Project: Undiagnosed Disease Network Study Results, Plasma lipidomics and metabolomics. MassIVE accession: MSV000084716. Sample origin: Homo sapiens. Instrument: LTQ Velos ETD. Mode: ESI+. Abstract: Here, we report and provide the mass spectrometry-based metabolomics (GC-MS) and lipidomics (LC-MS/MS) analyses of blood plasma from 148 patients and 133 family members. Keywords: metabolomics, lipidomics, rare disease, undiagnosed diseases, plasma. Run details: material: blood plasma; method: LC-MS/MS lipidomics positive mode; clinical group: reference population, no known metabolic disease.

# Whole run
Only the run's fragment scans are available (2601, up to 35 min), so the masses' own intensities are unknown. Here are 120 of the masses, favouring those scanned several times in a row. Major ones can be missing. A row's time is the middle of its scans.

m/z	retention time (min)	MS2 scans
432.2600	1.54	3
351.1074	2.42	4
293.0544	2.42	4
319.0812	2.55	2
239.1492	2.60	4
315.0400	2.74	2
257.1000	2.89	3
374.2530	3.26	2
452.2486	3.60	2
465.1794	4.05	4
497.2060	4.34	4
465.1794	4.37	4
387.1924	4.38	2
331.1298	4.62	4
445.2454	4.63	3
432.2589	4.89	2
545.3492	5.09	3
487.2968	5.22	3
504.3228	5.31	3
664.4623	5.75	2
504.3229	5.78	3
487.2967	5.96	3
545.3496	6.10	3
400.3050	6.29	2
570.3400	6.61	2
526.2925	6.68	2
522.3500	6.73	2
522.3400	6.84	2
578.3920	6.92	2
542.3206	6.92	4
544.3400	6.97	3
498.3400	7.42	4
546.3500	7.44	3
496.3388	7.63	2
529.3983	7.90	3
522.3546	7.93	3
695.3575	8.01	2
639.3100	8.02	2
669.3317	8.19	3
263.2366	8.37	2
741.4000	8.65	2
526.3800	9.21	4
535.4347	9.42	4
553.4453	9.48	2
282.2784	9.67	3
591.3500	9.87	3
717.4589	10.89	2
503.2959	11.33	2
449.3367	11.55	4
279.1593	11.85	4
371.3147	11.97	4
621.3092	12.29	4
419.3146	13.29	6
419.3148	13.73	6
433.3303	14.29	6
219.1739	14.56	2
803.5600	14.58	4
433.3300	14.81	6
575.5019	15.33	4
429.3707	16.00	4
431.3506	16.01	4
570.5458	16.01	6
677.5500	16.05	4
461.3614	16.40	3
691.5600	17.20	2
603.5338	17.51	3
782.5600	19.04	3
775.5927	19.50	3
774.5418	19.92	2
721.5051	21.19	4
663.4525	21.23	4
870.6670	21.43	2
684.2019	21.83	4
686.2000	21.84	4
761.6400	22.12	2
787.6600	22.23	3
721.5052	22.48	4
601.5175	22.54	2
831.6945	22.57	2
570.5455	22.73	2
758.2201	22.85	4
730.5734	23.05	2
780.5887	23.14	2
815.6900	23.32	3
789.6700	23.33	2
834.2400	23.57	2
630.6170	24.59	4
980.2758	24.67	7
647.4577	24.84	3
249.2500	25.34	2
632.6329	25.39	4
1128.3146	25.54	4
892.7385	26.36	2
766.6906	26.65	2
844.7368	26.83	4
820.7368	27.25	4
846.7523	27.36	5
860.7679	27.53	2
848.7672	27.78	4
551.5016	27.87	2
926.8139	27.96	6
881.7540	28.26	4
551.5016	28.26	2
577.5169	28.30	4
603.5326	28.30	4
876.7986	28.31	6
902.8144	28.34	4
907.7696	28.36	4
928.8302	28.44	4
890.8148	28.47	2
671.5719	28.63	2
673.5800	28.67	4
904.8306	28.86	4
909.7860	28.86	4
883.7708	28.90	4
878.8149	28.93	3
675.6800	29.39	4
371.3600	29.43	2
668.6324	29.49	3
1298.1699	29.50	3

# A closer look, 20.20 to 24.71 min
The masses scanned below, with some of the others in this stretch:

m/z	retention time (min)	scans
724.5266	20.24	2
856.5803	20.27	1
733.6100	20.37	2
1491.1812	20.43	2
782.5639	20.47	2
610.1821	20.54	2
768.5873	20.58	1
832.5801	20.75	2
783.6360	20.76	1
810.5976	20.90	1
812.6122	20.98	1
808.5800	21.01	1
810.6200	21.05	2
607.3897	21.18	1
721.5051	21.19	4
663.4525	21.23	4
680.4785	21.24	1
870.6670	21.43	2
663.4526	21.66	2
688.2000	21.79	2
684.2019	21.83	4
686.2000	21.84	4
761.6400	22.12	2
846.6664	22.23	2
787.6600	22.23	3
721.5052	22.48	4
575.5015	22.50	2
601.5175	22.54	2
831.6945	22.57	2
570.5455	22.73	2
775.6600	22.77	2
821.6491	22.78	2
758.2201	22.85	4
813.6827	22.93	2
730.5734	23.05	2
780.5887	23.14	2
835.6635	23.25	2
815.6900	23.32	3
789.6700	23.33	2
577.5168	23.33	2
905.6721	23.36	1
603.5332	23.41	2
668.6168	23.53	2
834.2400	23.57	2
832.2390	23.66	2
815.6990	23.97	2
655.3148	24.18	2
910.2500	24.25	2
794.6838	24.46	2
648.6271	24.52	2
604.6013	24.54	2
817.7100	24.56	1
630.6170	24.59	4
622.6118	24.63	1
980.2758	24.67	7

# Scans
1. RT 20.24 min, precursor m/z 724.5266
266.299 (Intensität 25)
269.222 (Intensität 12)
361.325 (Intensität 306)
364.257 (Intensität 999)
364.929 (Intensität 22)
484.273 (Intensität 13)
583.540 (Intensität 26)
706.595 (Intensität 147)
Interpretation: Tentative composition C41H75NO7P+. This scan alone may not settle the call. Much of the strong signal is not assigned to this ion.

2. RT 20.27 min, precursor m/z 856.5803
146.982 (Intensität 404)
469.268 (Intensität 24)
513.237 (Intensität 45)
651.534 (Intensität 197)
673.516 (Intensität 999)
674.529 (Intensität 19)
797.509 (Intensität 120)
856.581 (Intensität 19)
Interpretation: Tentatively the lipid PC 40:6 (C48H84NO8P, [M+Na]+). (p = 0.61).
Peak formulas, by exact mass:
  146.982 = C2H5NaO4P+
  513.237 = C27H39NaO6P+
  797.509 = C45H75NaO8P+
  856.581 = precursor

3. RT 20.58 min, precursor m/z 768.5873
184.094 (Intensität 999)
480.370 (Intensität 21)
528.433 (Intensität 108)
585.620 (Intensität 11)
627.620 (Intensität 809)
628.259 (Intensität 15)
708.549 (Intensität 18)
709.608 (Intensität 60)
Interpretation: Tentative composition C44H83NO7P+.

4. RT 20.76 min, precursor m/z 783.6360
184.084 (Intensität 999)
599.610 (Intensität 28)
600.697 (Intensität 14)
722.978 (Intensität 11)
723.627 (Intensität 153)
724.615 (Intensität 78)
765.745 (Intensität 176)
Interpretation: Likely the lipid SM 40:3;O2 (C45H87N2O6P, [M+H]+). This scan alone may not settle the call. (p = 0.84).
Peak formulas, by exact mass:
  184.084 = C8H12N2O3+•

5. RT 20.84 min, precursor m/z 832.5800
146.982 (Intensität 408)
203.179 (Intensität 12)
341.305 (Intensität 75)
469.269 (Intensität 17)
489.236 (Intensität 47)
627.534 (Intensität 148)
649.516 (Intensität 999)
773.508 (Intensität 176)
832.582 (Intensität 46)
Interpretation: Tentatively the lipid PC 38:4 (C46H84NO8P, [M+Na]+). (p = 0.50).
Peak formulas, by exact mass:
  146.982 = C2H5NaO4P+
  341.305 = C21H41O3+
  489.236 = C25H39NaO6P+
  627.534 = C41H71O4+
  773.508 = C43H75NaO8P+
  832.582 = precursor

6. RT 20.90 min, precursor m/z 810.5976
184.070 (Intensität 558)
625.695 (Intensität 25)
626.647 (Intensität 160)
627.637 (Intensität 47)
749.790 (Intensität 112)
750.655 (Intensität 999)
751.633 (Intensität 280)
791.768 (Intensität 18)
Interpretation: Tentative composition C46H85NO8P+. This scan alone may not settle the call. Much of the strong signal is not assigned to this ion.

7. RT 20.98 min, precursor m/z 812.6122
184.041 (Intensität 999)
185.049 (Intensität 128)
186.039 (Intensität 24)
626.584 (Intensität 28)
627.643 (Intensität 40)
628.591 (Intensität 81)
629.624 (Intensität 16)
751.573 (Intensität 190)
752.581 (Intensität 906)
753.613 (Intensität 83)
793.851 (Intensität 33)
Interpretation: Tentative composition C44H88NNaO8P+. This scan alone may not settle the call. (p = 0.69).
Peak formulas, by exact mass:
  753.613 = C43H87NaO6P+

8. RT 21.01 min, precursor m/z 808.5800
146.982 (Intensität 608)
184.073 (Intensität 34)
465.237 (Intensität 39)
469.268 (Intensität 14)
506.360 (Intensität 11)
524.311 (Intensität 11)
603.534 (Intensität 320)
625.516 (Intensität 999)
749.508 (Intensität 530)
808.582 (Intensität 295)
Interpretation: Tentative composition C44H84NNaO8P+. (p = 0.64). Likely class: Glycerophospholipids.
Peak formulas, by exact mass:
  146.982 = C2H5NaO4P+
  749.508 = C41H75NaO8P+
  808.582 = precursor

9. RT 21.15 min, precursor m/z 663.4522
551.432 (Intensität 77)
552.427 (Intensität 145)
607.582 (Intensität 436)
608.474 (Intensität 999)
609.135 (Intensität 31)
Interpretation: Composition C42H64O4P+; not identified further. This scan alone may not settle the call. Much of the strong signal is not assigned to this ion.

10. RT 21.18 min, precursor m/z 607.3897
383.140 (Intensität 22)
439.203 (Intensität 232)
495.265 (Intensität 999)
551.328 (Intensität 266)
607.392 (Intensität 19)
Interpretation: Likely formula C38H55O4P ([M+H]+, ion C38H56O4P+). (p = 0.88). Likely class: Organic phosphoric acids and derivatives.
Candidates for C38H55O4P [M+H]+, with the chance of each:
  CC(C)(C)c1ccc(OP(=O)(Oc2ccc(C(C)(C)C)cc2C(C)(C)C)Oc2ccc(C(C)(C)C)cc2C(C)(C)C)cc1 (in silico), p=0.16
  (2-tert-butylphenyl) bis(2,4-ditert-butylphenyl) phosphate, CC(C)(C)c1ccc(OP(=O)(Oc2ccccc2C(C)(C)C)Oc2ccc(C(C)(C)C)cc2C(C)(C)C)c(C(C)(C)C)c1, p=0.04
  something else, p=0.80
Peak formulas, by exact mass:
  439.203 = C26H32O4P+
  495.265 = C30H40O4P+
  551.328 = C34H48O4P+
  607.392 = precursor

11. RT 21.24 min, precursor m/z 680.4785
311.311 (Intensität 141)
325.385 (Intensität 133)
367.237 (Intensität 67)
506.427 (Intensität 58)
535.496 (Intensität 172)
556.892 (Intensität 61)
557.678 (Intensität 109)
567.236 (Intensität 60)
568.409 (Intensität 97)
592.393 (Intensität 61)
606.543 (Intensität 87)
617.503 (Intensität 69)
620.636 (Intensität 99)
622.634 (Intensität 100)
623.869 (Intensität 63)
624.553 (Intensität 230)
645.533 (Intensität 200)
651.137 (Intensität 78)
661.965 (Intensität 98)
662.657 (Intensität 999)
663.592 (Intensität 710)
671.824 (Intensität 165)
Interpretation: Tentative composition C42H67NO4P+. Another ion of the same compound would help confirm this. Much of the strong signal is not assigned to this ion.

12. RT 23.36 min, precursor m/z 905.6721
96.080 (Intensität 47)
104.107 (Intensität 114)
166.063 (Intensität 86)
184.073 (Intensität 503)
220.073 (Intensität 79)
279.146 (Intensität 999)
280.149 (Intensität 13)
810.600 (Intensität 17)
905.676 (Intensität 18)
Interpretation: Tentative composition C52H94N2O8P+. (p = 0.64).
Peak formulas, by exact mass:
  96.080 = C6H10N+
  104.107 = C5H14NO+
  166.063 = C5H13NO3P+
  184.073 = C5H15NO4P+
  220.073 = C8H15NO4P+
  279.146 = C11H24N2O4P+
  905.676 = precursor

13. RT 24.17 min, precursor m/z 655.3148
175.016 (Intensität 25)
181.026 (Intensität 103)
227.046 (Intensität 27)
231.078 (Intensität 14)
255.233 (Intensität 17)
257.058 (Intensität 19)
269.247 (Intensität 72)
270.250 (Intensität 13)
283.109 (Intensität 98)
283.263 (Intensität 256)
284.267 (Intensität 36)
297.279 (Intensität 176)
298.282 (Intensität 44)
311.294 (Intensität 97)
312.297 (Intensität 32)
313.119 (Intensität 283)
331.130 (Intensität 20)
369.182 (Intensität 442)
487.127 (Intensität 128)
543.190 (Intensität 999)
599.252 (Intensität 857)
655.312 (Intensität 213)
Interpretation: Precursor loses C4H8 to 599.252. Tentative formulas, best first: C40H44N2NaO5+, score 0.19. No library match.

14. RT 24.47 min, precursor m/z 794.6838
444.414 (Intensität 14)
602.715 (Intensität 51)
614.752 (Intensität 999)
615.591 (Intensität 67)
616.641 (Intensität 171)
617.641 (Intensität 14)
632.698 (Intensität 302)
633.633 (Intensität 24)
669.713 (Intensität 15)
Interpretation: Composition C48H92NO7+; not identified further. This scan alone may not settle the call. Much of the strong signal is not assigned to this ion.

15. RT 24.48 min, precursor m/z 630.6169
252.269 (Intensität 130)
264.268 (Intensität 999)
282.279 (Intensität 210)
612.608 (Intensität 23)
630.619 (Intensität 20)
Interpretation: Tentatively the lipid Cer 42:2;O2 (C42H81NO3, [M+H-H2O]+). (p = 0.67).
Peak formulas, by exact mass:
  252.269 = C17H34N+
  264.268 = C18H34N+
  282.279 = C18H36NO+
  630.619 = precursor

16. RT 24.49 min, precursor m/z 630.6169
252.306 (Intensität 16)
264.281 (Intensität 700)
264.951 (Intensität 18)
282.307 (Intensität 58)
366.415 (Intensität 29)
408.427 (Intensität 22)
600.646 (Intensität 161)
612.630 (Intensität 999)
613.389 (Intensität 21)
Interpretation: Likely inorganic or metal-containing ion. (p = 0.80)

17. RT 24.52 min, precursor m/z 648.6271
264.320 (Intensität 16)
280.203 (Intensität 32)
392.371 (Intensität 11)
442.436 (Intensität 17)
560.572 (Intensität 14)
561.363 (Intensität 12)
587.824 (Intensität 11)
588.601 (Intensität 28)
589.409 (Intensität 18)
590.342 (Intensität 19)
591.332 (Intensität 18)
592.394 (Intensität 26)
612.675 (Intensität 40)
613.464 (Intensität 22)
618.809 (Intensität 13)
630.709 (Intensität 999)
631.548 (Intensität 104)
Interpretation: Comes out with scan 15, and the two masses fit one molecule, C42H81NO3, as [M+H-H2O]+ there and [M+H]+ here. The ion is then C42H82NO3+.

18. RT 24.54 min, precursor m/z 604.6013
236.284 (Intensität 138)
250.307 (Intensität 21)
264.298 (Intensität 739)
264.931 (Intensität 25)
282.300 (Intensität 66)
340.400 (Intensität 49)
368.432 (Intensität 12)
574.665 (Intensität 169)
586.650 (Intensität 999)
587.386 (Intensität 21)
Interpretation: Composition C40H78NO2+; not identified further. This scan alone may not settle the call. Much of the strong signal is not assigned to this ion.

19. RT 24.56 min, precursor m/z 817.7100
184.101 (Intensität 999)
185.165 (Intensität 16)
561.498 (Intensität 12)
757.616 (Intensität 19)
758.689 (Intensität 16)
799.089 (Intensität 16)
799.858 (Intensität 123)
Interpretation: Tentative composition C47H98N2O6P+. This scan alone may not settle the call. (p = 0.69)

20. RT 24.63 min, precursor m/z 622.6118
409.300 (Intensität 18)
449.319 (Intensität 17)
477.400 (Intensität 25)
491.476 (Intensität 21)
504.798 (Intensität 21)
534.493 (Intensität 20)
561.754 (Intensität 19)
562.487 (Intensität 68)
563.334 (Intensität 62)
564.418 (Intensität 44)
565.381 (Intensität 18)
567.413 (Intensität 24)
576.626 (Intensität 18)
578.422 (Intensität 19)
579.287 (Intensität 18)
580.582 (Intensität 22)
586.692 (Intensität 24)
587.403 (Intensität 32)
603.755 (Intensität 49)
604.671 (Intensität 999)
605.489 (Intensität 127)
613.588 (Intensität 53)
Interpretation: Tentative composition C40H80NO3+. Another ion of the same compound would help confirm this. Much of the strong signal is not assigned to this ion.

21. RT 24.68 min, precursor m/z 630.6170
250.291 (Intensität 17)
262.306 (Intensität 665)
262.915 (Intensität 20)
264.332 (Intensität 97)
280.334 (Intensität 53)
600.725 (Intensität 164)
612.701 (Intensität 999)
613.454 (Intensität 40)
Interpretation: Composition C42H80NO2+; not identified further. This scan alone may not settle the call. Much of the strong signal is not assigned to this ion.

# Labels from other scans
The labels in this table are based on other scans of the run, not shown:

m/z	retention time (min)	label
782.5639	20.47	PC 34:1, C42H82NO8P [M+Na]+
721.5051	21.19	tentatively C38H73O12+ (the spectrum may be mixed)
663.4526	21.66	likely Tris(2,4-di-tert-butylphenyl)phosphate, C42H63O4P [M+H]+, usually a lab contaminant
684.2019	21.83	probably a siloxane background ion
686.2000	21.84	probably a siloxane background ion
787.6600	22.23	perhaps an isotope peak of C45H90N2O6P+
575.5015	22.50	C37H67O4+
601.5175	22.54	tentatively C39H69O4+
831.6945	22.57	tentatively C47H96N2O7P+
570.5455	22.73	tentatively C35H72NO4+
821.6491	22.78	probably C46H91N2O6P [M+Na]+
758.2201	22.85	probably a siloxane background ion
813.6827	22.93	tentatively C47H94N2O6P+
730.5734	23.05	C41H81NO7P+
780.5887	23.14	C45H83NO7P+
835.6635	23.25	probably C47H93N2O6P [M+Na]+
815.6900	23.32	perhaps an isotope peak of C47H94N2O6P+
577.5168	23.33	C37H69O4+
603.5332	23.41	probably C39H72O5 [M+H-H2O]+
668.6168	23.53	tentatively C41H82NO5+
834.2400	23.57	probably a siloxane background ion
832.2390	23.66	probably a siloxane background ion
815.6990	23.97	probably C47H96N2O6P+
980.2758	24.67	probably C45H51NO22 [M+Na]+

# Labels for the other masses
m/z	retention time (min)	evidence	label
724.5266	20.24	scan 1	tentatively C41H75NO7P+ (the spectrum may be mixed)
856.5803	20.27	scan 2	tentatively PC 40:6, C48H84NO8P [M+Na]+
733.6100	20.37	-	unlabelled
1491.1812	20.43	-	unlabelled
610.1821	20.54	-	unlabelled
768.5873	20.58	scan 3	tentatively C44H83NO7P+
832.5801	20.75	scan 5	tentatively PC 38:4, C46H84NO8P [M+Na]+
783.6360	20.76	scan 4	likely SM 40:3;O2, C45H87N2O6P [M+H]+
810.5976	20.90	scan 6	tentatively C46H85NO8P+ (the spectrum may be mixed)
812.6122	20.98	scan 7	tentatively C44H88NNaO8P+
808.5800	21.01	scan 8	tentatively C44H84NNaO8P+
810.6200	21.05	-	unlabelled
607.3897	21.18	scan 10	probably C38H55O4P [M+H]+
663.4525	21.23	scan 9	probably C42H64O4P+ (the spectrum may be mixed)
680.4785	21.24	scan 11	tentatively C42H67NO4P+ (the spectrum may be mixed)
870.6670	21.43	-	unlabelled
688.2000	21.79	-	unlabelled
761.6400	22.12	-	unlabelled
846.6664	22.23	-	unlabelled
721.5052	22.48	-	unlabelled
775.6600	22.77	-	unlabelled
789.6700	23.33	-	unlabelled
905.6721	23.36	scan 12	tentatively C52H94N2O8P+
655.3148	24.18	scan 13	unlabelled
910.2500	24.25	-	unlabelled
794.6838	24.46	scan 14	probably C48H92NO7+ (the spectrum may be mixed)
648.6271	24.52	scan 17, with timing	probably [M+H]+ of the molecule that gives 630.6170 (tentatively Cer 42:2;O2)
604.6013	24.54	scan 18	probably C40H78NO2+ (the spectrum may be mixed)
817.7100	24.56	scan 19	tentatively C47H98N2O6P+
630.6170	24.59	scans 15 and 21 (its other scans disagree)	tentatively Cer 42:2;O2, C42H81NO3 [M+H-H2O]+
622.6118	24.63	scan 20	tentatively C40H80NO3+ (the spectrum may be mixed)

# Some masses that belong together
- At 24.59 min, 2 masses probably come from one molecule, tentatively Cer 42:2;O2 (C42H81NO3): 630.6170 [M+H-H2O]+ and 648.6271 [M+H]+.